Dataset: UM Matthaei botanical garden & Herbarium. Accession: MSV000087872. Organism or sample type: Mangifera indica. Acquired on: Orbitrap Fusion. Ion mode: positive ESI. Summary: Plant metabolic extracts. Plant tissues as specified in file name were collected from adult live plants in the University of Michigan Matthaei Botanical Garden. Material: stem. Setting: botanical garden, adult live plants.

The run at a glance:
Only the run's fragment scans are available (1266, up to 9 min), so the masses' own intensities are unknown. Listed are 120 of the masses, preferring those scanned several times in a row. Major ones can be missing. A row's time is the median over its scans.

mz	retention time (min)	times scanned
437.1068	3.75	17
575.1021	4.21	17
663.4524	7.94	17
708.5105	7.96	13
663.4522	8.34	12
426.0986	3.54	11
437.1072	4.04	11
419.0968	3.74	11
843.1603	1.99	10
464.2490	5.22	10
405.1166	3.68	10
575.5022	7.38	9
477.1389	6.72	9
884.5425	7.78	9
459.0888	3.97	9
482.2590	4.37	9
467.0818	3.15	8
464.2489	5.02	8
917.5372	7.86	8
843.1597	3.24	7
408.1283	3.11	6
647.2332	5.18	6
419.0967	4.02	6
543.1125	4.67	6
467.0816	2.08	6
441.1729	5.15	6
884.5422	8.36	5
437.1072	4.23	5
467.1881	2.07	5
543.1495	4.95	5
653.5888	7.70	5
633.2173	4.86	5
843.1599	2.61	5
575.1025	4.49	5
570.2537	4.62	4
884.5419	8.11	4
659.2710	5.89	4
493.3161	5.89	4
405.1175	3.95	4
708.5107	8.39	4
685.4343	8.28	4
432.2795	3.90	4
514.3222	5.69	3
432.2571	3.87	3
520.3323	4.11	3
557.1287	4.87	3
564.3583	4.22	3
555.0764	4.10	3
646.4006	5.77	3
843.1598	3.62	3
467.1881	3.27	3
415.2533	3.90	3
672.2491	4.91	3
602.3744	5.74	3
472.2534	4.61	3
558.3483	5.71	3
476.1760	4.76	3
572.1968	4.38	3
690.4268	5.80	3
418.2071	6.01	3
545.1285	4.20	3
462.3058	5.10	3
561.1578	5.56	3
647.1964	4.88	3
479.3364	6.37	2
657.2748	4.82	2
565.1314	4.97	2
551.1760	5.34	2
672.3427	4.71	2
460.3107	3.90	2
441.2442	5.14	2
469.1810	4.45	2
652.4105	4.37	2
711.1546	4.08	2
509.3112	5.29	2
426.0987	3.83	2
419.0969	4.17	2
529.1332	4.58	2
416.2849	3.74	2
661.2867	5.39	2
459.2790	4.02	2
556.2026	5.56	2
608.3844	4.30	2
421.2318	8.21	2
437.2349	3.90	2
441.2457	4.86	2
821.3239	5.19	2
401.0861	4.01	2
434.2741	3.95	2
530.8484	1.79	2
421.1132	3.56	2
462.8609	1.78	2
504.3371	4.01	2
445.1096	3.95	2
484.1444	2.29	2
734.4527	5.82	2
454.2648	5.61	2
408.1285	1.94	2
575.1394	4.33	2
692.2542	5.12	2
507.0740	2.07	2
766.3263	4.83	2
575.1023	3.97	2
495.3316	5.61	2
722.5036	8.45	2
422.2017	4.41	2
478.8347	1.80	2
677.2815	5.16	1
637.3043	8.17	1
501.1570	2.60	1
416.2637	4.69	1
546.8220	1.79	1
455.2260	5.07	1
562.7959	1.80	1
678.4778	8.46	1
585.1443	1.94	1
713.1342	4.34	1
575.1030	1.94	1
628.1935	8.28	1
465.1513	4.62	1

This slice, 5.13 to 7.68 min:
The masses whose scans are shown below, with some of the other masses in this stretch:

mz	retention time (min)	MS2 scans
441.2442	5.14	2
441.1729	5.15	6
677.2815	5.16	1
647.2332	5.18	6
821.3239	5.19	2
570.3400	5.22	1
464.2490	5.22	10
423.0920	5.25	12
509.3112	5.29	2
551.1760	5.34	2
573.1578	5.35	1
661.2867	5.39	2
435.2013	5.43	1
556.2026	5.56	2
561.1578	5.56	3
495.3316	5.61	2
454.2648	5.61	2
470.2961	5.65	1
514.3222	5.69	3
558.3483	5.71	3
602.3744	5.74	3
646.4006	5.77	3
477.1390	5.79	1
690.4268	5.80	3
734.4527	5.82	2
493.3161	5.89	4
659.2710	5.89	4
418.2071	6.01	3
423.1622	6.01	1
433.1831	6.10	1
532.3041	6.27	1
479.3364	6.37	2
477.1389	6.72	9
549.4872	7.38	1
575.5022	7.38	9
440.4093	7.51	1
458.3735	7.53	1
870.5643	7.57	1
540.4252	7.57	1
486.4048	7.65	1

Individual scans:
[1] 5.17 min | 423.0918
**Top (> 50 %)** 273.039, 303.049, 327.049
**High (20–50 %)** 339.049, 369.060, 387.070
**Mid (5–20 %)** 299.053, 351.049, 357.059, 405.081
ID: [M+H]+ of Mangiferin (C19H18O11); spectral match. O=c1c2cc(O)c(O)cc2oc2cc(O)c(C3OC(CO)C(O)C(O)C3O)c(O)c12. Belongs to Organoheterocyclic compounds > Benzopyrans.
Peak formulas, by exact mass: m/z 273.039 C14H9O6+ (loss of C5H10O5) | m/z 303.049 C15H11O7+ (loss of C4H8O4) | m/z 327.049 C17H11O7+ | m/z 339.049 C18H11O7+ | m/z 351.049 C19H11O7+ | m/z 357.059 C18H13O8+ | m/z 369.060 C19H13O8+ (loss of 3 H2O) | m/z 387.070 C19H15O9+ (loss of 2 H2O) | m/z 405.081 C19H17O10+ (loss of H2O)

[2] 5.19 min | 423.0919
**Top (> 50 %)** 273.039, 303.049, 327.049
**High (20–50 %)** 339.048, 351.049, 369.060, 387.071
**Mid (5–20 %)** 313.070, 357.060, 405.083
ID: Neutral formula C19H18O11 ([M+H]+); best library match Mangiferin, SMILES O=c1c2cc(O)c(O)cc2oc2cc(O)c(C3OC(CO)C(O)C(O)C3O)c(O)c12. (Benzopyrans).
Peak formulas, by exact mass: m/z 273.039 C14H9O6+ (loss of C5H10O5) | m/z 303.049 C15H11O7+ (loss of C4H8O4) | m/z 313.070 C17H13O6+ (loss of C2H6O5) | m/z 327.049 C17H11O7+ | m/z 351.049 C19H11O7+ | m/z 357.060 C18H13O8+ | m/z 369.060 C19H13O8+ (loss of 3 H2O) | m/z 387.071 C19H15O9+ (loss of 2 H2O)

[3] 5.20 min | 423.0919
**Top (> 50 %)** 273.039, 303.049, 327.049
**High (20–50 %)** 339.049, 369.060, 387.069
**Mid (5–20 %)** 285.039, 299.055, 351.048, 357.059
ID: C19H18O11, seen as [M+H]+. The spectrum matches Mangiferin, O=c1c2cc(O)c(O)cc2oc2cc(O)c(C3OC(CO)C(O)C(O)C3O)c(O)c12 (MSI level 2). Belongs to Organoheterocyclic compounds / Benzopyrans.
Peak formulas, by exact mass: m/z 273.039 C14H9O6+ (loss of C5H10O5) | m/z 285.039 C15H9O6+ (loss of C4H10O5) | m/z 299.055 C16H11O6+ (loss of C3H8O5) | m/z 303.049 C15H11O7+ (loss of C4H8O4) | m/z 327.049 C17H11O7+ | m/z 339.049 C18H11O7+ | m/z 357.059 C18H13O8+ | m/z 369.060 C19H13O8+ (loss of 3 H2O)

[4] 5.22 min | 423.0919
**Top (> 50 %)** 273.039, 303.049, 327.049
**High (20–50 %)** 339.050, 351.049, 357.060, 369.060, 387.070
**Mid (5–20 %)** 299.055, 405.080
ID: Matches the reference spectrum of Mangiferin. Formula C19H18O11, ion [M+H]+, structure O=c1c2cc(O)c(O)cc2oc2cc(O)c(C3OC(CO)C(O)C(O)C3O)c(O)c12. Belongs to Organoheterocyclic compounds / Benzopyrans.
Peak formulas, by exact mass: m/z 273.039 C14H9O6+ (loss of C5H10O5) | m/z 299.055 C16H11O6+ (loss of C3H8O5) | m/z 303.049 C15H11O7+ (loss of C4H8O4) | m/z 327.049 C17H11O7+ | m/z 339.050 C18H11O7+ | m/z 351.049 C19H11O7+ | m/z 357.060 C18H13O8+ | m/z 369.060 C19H13O8+ (loss of 3 H2O) | m/z 387.070 C19H15O9+ (loss of 2 H2O) | m/z 405.080 C19H17O10+ (loss of H2O)

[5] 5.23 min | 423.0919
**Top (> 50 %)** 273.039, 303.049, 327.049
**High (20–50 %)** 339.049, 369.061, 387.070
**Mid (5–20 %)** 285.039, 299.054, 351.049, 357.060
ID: [M+H]+, C19H18O11, O=c1c2cc(O)c(O)cc2oc2cc(O)c(C3OC(CO)C(O)C(O)C3O)c(O)c12, Mangiferin [level 2]. Compound class: Organoheterocyclic compounds / Benzopyrans.
Peak formulas, by exact mass: m/z 273.039 C14H9O6+ (loss of C5H10O5) | m/z 285.039 C15H9O6+ (loss of C4H10O5) | m/z 299.054 C16H11O6+ (loss of C3H8O5) | m/z 303.049 C15H11O7+ (loss of C4H8O4) | m/z 327.049 C17H11O7+ | m/z 351.049 C19H11O7+ | m/z 357.060 C18H13O8+ | m/z 369.061 C19H13O8+ (loss of 3 H2O) | m/z 387.070 C19H15O9+ (loss of 2 H2O)

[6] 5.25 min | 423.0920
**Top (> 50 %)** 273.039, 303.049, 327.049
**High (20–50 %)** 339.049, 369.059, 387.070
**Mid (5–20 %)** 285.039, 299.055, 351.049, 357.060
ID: Mangiferin, C19H18O11, [M+H]+, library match (level 2). SMILES O=c1c2cc(O)c(O)cc2oc2cc(O)c(C3OC(CO)C(O)C(O)C3O)c(O)c12. Compound class: Benzopyrans.
Peak formulas, by exact mass: m/z 273.039 C14H9O6+ (loss of C5H10O5) | m/z 285.039 C15H9O6+ (loss of C4H10O5) | m/z 299.055 C16H11O6+ (loss of C3H8O5) | m/z 303.049 C15H11O7+ (loss of C4H8O4) | m/z 327.049 C17H11O7+ | m/z 339.049 C18H11O7+ | m/z 351.049 C19H11O7+ | m/z 357.060 C18H13O8+ | m/z 369.059 C19H13O8+ (loss of 3 H2O) | m/z 387.070 C19H15O9+ (loss of 2 H2O)

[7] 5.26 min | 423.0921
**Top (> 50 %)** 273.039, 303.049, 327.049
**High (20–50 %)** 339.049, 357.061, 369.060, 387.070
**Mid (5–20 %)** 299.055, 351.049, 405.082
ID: Mangiferin, C19H18O11, [M+H]+, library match (level 2). SMILES O=c1c2cc(O)c(O)cc2oc2cc(O)c(C3OC(CO)C(O)C(O)C3O)c(O)c12. Belongs to Benzopyrans.
Peak formulas, by exact mass: m/z 273.039 C14H9O6+ (loss of C5H10O5) | m/z 299.055 C16H11O6+ (loss of C3H8O5) | m/z 303.049 C15H11O7+ (loss of C4H8O4) | m/z 327.049 C17H11O7+ | m/z 339.049 C18H11O7+ | m/z 351.049 C19H11O7+ | m/z 357.061 C18H13O8+ | m/z 369.060 C19H13O8+ (loss of 3 H2O) | m/z 387.070 C19H15O9+ (loss of 2 H2O) | m/z 405.082 C19H17O10+ (loss of H2O)

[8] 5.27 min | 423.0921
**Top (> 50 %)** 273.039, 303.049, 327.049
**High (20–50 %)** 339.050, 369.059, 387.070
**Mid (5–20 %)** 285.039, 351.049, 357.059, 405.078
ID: Level 2: Mangiferin | C19H18O11 | [M+H]+ | O=c1c2cc(O)c(O)cc2oc2cc(O)c(C3OC(CO)C(O)C(O)C3O)c(O)c12. Compound class: Benzopyrans.
Peak formulas, by exact mass: m/z 273.039 C14H9O6+ (loss of C5H10O5) | m/z 285.039 C15H9O6+ (loss of C4H10O5) | m/z 303.049 C15H11O7+ (loss of C4H8O4) | m/z 327.049 C17H11O7+ | m/z 339.050 C18H11O7+ | m/z 351.049 C19H11O7+ | m/z 387.070 C19H15O9+ (loss of 2 H2O)

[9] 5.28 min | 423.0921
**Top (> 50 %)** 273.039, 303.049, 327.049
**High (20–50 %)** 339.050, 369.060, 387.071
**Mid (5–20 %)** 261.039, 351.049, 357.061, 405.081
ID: Putatively Mangiferin (C19H18O11, [M+H]+): O=c1c2cc(O)c(O)cc2oc2cc(O)c(C3OC(CO)C(O)C(O)C3O)c(O)c12. Class: Organoheterocyclic compounds / Benzopyrans.
Peak formulas, by exact mass: m/z 261.039 C13H9O6+ (*c1c(O)cc2oc3cc(O)c(O)cc3c(=O)c2c1O) | m/z 273.039 C14H9O6+ (loss of C5H10O5) | m/z 303.049 C15H11O7+ (loss of C4H8O4) | m/z 327.049 C17H11O7+ | m/z 339.050 C18H11O7+ | m/z 351.049 C19H11O7+ | m/z 357.061 C18H13O8+ | m/z 369.060 C19H13O8+ (loss of 3 H2O) | m/z 387.071 C19H15O9+ (loss of 2 H2O) | m/z 405.081 C19H17O10+ (loss of H2O)

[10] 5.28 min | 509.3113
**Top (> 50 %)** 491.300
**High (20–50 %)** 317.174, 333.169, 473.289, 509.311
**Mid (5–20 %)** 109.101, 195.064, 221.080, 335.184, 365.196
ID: Fragments with one fitting formula: 109.101 C8H13+.

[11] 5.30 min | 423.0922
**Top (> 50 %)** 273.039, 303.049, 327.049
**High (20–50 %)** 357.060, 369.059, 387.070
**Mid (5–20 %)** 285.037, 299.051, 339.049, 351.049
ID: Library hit: Mangiferin; C19H18O11; [M+H]+; O=c1c2cc(O)c(O)cc2oc2cc(O)c(C3OC(CO)C(O)C(O)C3O)c(O)c12. (Organoheterocyclic compounds > Benzopyrans).
Peak formulas, by exact mass: m/z 273.039 C14H9O6+ (loss of C5H10O5) | m/z 303.049 C15H11O7+ (loss of C4H8O4) | m/z 327.049 C17H11O7+ | m/z 339.049 C18H11O7+ | m/z 351.049 C19H11O7+ | m/z 357.060 C18H13O8+ | m/z 369.059 C19H13O8+ (loss of 3 H2O) | m/z 387.070 C19H15O9+ (loss of 2 H2O)

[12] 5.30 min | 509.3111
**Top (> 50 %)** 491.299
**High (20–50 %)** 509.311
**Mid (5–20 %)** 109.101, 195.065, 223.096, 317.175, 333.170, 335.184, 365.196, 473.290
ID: Level 4: C28H44O8 | [M+H]+.
Peak formulas, by exact mass: m/z 109.101 C8H13+ | m/z 195.065 C10H11O4+ | m/z 223.096 C12H15O4+ | m/z 317.175 C19H25O4+ (loss of C9H20O4) | m/z 333.170 C19H25O5+ (loss of C9H20O3) | m/z 365.196 C20H29O6+ (loss of C8H16O2) | m/z 473.290 C28H41O6+ (loss of 2 H2O) | m/z 491.299 C28H43O7+ (loss of H2O) | m/z 509.311 precursor

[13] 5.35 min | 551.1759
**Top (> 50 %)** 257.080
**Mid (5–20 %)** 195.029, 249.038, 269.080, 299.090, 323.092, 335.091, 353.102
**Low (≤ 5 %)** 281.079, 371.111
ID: C26H31O13+; most likely C26H30O13 as [M+H]+. No structure assigned. Class: Flavonoids.
Candidates for C26H30O13 [M+H]+, with the chance of each: O=C1CC(c2ccccc2)Oc2cc(OC3OC(COC4OCC(O)C(O)C4O)C(O)C(O)C3O)cc(O)c21 (in silico) (0.13) | O=C1CC(c2ccccc2)Oc2cc(OC3OC(CO)C(O)C(O)C3OC3OCC(O)C(O)C3O)cc(O)c21 (0.06) | not listed (0.81)
Peak formulas, by exact mass: m/z 195.029 C9H7O5+ | m/z 257.080 C15H13O4+ | m/z 269.080 C16H13O4+ | m/z 323.092 C19H15O5+ | m/z 353.102 C20H17O6+ (loss of C6H14O7) | m/z 371.111 C20H19O7+ (loss of C6H12O6)

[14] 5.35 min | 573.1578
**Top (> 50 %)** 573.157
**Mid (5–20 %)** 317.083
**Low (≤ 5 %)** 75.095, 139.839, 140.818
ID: Appears at about the same time as scan 13, and together they fit one molecule, C26H30O13, as [M+H]+ there and [M+Na]+ here. So this ion is probably C26H30NaO13+.

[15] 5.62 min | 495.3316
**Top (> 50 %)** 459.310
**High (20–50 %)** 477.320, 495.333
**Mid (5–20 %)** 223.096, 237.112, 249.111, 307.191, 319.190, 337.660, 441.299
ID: Ion formula C28H47O7+; adduct and structure open.
Peak formulas, by exact mass: m/z 223.096 C12H15O4+ | m/z 237.112 C13H17O4+ | m/z 249.111 C14H17O4+ | m/z 307.191 C18H27O4+ (loss of C10H20O3) | m/z 319.190 C19H27O4+ (loss of C9H20O3) | m/z 441.299 C28H41O4+ (loss of 3 H2O) | m/z 459.310 C28H43O5+ (loss of 2 H2O) | m/z 477.320 C28H45O6+ (loss of H2O) | m/z 495.333 precursor

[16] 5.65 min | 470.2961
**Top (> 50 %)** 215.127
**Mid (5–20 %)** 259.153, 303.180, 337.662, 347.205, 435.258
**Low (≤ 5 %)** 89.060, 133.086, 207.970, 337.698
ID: C21H44NO10+; most likely C21H40O10 as [M+NH4]+. No structure assigned.
Candidates for C21H40O10 [M+NH4]+, with the chance of each: O=C(O)CCCCCCCC(=O)OCCOCCOCCOCCOCCOCCO (in silico) (0.21) | not listed (0.79)
Peak formulas, by exact mass: m/z 89.060 C4H9O2+ | m/z 215.127 C11H19O4+ | m/z 435.258 C21H39O9+ (loss of H2O + NH3)

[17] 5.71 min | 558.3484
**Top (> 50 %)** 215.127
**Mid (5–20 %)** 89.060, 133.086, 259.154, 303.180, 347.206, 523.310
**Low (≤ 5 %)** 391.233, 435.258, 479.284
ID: C25H52NO12+; most likely C25H48O12 as [M+NH4]+. No structure assigned.
Candidates for C25H48O12 [M+NH4]+, with the chance of each: O=C(O)CCCCCCCC(=O)OCCOCCOCCOCCOCCOCCOCCOCCO (in silico) (0.13) | O=C(CCCCCCCC(=O)OCCOCCOCCOCCO)OCCOCCOCCOCCO (in silico) (0.09) | not listed (0.78)
Peak formulas, by exact mass: m/z 89.060 C4H9O2+ | m/z 133.086 C6H13O3+ | m/z 215.127 C11H19O4+ | m/z 259.154 C13H23O5+ | m/z 303.180 C15H27O6+ | m/z 523.310 C25H47O11+ (loss of H2O + NH3)

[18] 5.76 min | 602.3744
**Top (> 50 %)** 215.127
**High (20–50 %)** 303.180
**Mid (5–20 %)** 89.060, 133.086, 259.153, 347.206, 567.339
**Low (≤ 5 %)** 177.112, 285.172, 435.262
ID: C27H56NO13+; most likely C27H52O13 as [M+NH4]+. No structure assigned.
Candidates for C27H52O13 [M+NH4]+, with the chance of each: O=C(O)CCCCCCCC(=O)OCCOCCOCCOCCOCCOCCOCCOCCOCCO (in silico) (0.15) | O=C(CCCCCCCC(=O)OCCOCCOCCOCCOCCO)OCCOCCOCCOCCO (in silico) (0.07) | not listed (0.78)
Peak formulas, by exact mass: m/z 89.060 C4H9O2+ | m/z 133.086 C6H13O3+ | m/z 215.127 C11H19O4+ | m/z 259.153 C13H23O5+ | m/z 303.180 C15H27O6+ | m/z 567.339 C27H51O12+ (loss of H2O + NH3)

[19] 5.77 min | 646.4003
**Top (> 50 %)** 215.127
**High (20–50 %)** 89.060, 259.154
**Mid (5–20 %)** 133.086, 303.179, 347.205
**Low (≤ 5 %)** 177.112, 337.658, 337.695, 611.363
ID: C29H60NO14+; most likely C29H56O14 as [M+NH4]+. No structure assigned.
Candidates for C29H56O14 [M+NH4]+, with the chance of each: O=C(O)CCCCCCCC(=O)OCCOCCOCCOCCOCCOCCOCCOCCOCCOCCO (in silico) (0.16) | not listed (0.84)
Peak formulas, by exact mass: m/z 89.060 C4H9O2+ | m/z 133.086 C6H13O3+ | m/z 177.112 C8H17O4+ | m/z 215.127 C11H19O4+ | m/z 259.154 C13H23O5+ | m/z 303.179 C15H27O6+

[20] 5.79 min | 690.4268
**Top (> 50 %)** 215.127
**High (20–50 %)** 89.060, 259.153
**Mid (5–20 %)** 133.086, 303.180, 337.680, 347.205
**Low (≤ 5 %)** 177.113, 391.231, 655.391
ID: C31H64NO15+; most likely C31H60O15 as [M+NH4]+. No structure assigned.
Candidates for C31H60O15 [M+NH4]+, with the chance of each: O=C(O)CCCCCCCC(=O)OCCOCCOCCOCCOCCOCCOCCOCCOCCOCCOCCO (in silico) (0.20) | not listed (0.80)
Peak formulas, by exact mass: m/z 89.060 C4H9O2+ | m/z 133.086 C6H13O3+ | m/z 177.113 C8H17O4+ | m/z 215.127 C11H19O4+ | m/z 259.153 C13H23O5+ | m/z 303.180 C15H27O6+

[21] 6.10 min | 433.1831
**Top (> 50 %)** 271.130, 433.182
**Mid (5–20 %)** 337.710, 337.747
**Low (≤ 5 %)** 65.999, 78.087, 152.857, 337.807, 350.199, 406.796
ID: Tentative composition C21H30NaO8+.
Peak formulas, by exact mass: m/z 271.130 C15H20NaO3+ (loss of C6H10O5) | m/z 433.182 precursor

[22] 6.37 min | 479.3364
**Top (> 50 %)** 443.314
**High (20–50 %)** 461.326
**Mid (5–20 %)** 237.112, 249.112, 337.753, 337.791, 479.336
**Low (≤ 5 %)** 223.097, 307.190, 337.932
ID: Ion formula C28H47O6+; adduct and structure open.
Peak formulas, by exact mass: m/z 237.112 C13H17O4+ | m/z 249.112 C14H17O4+ | m/z 307.190 C18H27O4+ (loss of C10H20O2) | m/z 443.314 C28H43O4+ (loss of 2 H2O) | m/z 461.326 C28H45O5+ (loss of H2O) | m/z 479.336 precursor

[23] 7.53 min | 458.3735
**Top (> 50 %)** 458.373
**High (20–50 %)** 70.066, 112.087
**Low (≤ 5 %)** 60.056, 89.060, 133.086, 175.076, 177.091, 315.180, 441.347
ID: Level 4: C28H47N3O2 | [M+H]+.
Peak formulas, by exact mass: m/z 70.066 C4H8N+ | m/z 112.087 C5H10N3+ | m/z 441.347 C28H45N2O2+ (loss of NH3) | m/z 458.373 precursor

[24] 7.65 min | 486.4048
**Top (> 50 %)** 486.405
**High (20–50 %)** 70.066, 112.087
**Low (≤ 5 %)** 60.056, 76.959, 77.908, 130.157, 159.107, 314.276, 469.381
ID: Formula C30H51N3O2 ([M+H]+), rings plus double bonds: 7. No structure assigned.
Peak formulas, by exact mass: m/z 70.066 C4H8N+ | m/z 112.087 C5H10N3+ | m/z 486.405 precursor

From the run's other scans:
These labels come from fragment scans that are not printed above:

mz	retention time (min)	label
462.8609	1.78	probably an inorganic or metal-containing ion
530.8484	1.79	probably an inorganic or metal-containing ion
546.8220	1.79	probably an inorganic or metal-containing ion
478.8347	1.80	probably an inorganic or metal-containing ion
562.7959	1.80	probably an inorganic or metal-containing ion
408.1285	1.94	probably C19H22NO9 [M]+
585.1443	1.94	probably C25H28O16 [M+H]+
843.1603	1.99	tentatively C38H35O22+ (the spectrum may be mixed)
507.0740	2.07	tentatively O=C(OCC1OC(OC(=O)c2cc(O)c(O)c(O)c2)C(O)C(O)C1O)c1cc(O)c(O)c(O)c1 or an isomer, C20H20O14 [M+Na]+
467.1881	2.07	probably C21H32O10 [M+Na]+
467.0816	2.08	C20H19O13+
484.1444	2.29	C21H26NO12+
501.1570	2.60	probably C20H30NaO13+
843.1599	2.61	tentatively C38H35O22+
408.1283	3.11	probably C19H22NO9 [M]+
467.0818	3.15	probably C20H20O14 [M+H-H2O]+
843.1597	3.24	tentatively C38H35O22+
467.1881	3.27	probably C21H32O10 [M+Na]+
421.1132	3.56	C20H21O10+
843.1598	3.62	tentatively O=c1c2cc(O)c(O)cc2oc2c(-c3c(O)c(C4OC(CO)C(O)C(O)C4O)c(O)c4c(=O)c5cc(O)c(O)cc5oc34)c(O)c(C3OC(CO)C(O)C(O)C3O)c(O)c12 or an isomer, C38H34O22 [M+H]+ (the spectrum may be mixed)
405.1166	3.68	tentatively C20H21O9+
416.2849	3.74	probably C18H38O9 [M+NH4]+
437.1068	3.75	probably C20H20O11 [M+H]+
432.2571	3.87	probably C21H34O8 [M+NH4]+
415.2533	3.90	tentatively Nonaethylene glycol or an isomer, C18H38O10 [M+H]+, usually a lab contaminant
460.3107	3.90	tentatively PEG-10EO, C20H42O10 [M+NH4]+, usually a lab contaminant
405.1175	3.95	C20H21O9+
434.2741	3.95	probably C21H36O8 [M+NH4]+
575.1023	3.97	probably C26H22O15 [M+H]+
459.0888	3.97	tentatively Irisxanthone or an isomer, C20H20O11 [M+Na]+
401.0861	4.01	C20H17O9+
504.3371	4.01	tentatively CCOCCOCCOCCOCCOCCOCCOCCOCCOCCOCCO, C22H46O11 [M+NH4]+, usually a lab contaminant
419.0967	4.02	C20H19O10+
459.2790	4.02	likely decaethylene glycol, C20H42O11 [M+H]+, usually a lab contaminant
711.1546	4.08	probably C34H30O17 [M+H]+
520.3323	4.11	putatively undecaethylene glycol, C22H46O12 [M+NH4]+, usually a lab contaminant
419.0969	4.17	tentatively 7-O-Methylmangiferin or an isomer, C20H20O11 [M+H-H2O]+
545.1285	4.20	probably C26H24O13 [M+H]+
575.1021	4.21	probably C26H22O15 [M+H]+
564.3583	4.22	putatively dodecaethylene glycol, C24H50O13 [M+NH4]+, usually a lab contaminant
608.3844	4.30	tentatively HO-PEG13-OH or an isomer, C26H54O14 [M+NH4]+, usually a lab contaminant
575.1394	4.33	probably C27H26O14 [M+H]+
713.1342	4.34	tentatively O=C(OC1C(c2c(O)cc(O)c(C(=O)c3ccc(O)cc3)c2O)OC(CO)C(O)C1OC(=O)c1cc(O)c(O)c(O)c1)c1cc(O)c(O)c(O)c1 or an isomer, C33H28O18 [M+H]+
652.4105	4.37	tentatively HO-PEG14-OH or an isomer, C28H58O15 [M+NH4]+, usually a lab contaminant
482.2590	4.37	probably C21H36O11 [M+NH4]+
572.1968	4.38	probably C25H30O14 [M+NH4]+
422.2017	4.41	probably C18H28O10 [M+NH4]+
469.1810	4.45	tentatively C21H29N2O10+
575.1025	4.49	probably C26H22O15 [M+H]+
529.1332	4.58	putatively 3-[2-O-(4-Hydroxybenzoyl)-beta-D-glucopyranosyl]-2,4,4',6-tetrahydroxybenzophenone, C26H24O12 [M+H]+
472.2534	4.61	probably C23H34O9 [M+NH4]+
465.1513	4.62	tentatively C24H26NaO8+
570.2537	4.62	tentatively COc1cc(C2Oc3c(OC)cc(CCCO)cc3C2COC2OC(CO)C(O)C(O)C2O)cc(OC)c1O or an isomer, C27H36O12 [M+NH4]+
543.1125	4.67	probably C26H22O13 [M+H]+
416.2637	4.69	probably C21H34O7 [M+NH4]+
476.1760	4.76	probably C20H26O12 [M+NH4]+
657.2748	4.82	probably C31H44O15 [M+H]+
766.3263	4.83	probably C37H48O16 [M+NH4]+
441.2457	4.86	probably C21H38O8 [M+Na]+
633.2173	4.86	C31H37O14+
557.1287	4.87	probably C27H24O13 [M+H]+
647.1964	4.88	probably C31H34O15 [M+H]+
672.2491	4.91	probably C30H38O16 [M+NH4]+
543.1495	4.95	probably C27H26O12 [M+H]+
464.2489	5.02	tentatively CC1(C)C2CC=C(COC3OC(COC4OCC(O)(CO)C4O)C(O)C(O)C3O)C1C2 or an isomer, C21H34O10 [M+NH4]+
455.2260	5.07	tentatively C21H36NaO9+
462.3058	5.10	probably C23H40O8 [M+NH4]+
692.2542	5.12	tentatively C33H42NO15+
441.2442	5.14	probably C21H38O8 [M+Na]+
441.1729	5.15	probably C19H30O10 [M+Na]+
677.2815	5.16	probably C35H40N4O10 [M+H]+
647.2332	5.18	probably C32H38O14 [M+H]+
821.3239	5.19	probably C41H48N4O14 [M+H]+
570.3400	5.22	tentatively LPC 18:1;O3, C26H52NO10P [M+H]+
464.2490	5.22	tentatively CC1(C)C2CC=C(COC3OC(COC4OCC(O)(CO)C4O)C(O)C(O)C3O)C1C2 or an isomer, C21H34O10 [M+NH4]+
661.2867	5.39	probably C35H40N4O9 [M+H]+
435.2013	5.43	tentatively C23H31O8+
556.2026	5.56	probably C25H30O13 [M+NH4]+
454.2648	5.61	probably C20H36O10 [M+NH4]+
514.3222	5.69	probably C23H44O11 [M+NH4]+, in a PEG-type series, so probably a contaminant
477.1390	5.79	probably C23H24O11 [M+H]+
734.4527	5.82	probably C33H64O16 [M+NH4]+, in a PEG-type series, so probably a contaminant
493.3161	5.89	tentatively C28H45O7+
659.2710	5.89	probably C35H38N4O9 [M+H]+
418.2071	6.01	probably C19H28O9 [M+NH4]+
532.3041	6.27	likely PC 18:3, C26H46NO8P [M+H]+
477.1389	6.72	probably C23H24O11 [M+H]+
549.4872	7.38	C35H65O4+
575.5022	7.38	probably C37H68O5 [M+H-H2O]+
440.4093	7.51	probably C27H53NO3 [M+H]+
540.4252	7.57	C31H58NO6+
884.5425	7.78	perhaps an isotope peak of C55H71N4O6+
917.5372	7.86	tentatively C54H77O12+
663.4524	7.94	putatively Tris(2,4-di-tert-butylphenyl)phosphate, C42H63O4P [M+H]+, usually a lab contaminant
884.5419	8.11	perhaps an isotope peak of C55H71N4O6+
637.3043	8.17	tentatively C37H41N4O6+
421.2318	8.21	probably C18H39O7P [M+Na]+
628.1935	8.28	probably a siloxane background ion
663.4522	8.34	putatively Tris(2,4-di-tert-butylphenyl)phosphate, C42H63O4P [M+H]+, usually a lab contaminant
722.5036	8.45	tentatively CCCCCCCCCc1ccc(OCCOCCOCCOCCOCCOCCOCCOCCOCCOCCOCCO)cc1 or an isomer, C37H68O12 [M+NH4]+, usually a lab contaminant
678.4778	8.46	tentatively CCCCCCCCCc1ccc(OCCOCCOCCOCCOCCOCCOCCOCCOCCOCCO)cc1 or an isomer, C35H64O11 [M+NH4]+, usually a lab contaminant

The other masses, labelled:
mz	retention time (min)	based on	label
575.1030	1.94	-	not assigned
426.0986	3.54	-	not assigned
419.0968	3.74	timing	probably [M+H-H2O]+ of the molecule that gives 437.1068 (C20H20O11)
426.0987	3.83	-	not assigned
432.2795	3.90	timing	probably [M+NH4]+ of the molecule that gives 415.2533 (tentatively Nonaethylene glycol or an isomer), usually a lab contaminant
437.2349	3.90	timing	probably [M+Na]+ of the molecule that gives 415.2533 (tentatively Nonaethylene glycol or an isomer), usually a lab contaminant
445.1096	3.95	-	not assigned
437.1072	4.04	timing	probably [M+H]+ of the molecule that gives 459.0888 (tentatively Irisxanthone or an isomer)
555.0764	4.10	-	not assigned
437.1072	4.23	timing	probably [M+H]+ of the molecule that gives 419.0969 (tentatively 7-O-Methylmangiferin or an isomer)
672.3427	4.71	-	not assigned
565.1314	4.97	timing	probably [M+Na]+ of the molecule that gives 543.1495 (C27H26O12)
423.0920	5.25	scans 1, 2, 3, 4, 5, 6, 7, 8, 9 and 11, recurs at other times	putatively Mangiferin, C19H18O11 [M+H]+ (perhaps background, or a peak's tail)
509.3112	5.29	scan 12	probably C28H44O8 [M+H]+
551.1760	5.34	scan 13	probably C26H30O13 [M+H]+
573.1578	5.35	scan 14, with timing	probably [M+Na]+ of the molecule that gives 551.1760 (C26H30O13)
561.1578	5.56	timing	probably [M+Na]+ of the molecule that gives 556.2026 (C25H30O13)
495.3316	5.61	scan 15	C28H47O7+
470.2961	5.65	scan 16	probably C21H40O10 [M+NH4]+, in a PEG-type series, so probably a contaminant
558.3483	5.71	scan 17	probably C25H48O12 [M+NH4]+, in a PEG-type series, so probably a contaminant
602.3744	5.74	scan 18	probably C27H52O13 [M+NH4]+, in a PEG-type series, so probably a contaminant
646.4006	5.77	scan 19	probably C29H56O14 [M+NH4]+, in a PEG-type series, so probably a contaminant
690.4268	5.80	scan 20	probably C31H60O15 [M+NH4]+, in a PEG-type series, so probably a contaminant
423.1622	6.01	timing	probably [M+Na]+ of the molecule that gives 418.2071 (C19H28O9)
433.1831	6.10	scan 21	tentatively C21H30NaO8+
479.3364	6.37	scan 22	C28H47O6+
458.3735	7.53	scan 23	probably C28H47N3O2 [M+H]+
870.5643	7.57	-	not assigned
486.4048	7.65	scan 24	probably C30H51N3O2 [M+H]+
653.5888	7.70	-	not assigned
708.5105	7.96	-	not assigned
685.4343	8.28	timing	probably [M+Na]+ of the molecule that gives 663.4522 (putatively Tris(2,4-di-tert-butylphenyl)phosphate), usually a lab contaminant
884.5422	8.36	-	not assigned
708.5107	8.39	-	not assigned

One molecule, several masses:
- At 3.75 min, 2 masses probably come from one molecule, C20H20O11: 437.1068 [M+H]+ and 419.0968 [M+H-H2O]+.
- At 3.90 min, 3 masses probably come from one molecule, tentatively Nonaethylene glycol or an isomer (C18H38O10), usually a lab contaminant: 415.2533 [M+H]+, 437.2349 [M+Na]+ and 432.2795 [M+NH4]+.
- At 3.97 min, 2 masses probably come from one molecule, tentatively Irisxanthone or an isomer (C20H20O11): 459.0888 [M+Na]+ and 437.1072 [M+H]+.
- At 4.17 min, 2 masses probably come from one molecule, tentatively 7-O-Methylmangiferin or an isomer (C20H20O11): 419.0969 [M+H-H2O]+ and 437.1072 [M+H]+.
- At 4.95 min, 2 masses probably come from one molecule, C27H26O12: 543.1495 [M+H]+ and 565.1314 [M+Na]+.
- At 5.34 min, 2 masses probably come from one molecule, C26H30O13: 551.1760 [M+H]+ and 573.1578 [M+Na]+.
- At 5.56 min, 2 masses probably come from one molecule, C25H30O13: 556.2026 [M+NH4]+ and 561.1578 [M+Na]+.
- At 6.01 min, 2 masses probably come from one molecule, C19H28O9: 418.2071 [M+NH4]+ and 423.1622 [M+Na]+.
- At 8.34 min, 2 masses probably come from one molecule, putatively Tris(2,4-di-tert-butylphenyl)phosphate (C42H63O4P), usually a lab contaminant: 663.4522 [M+H]+ and 685.4343 [M+Na]+.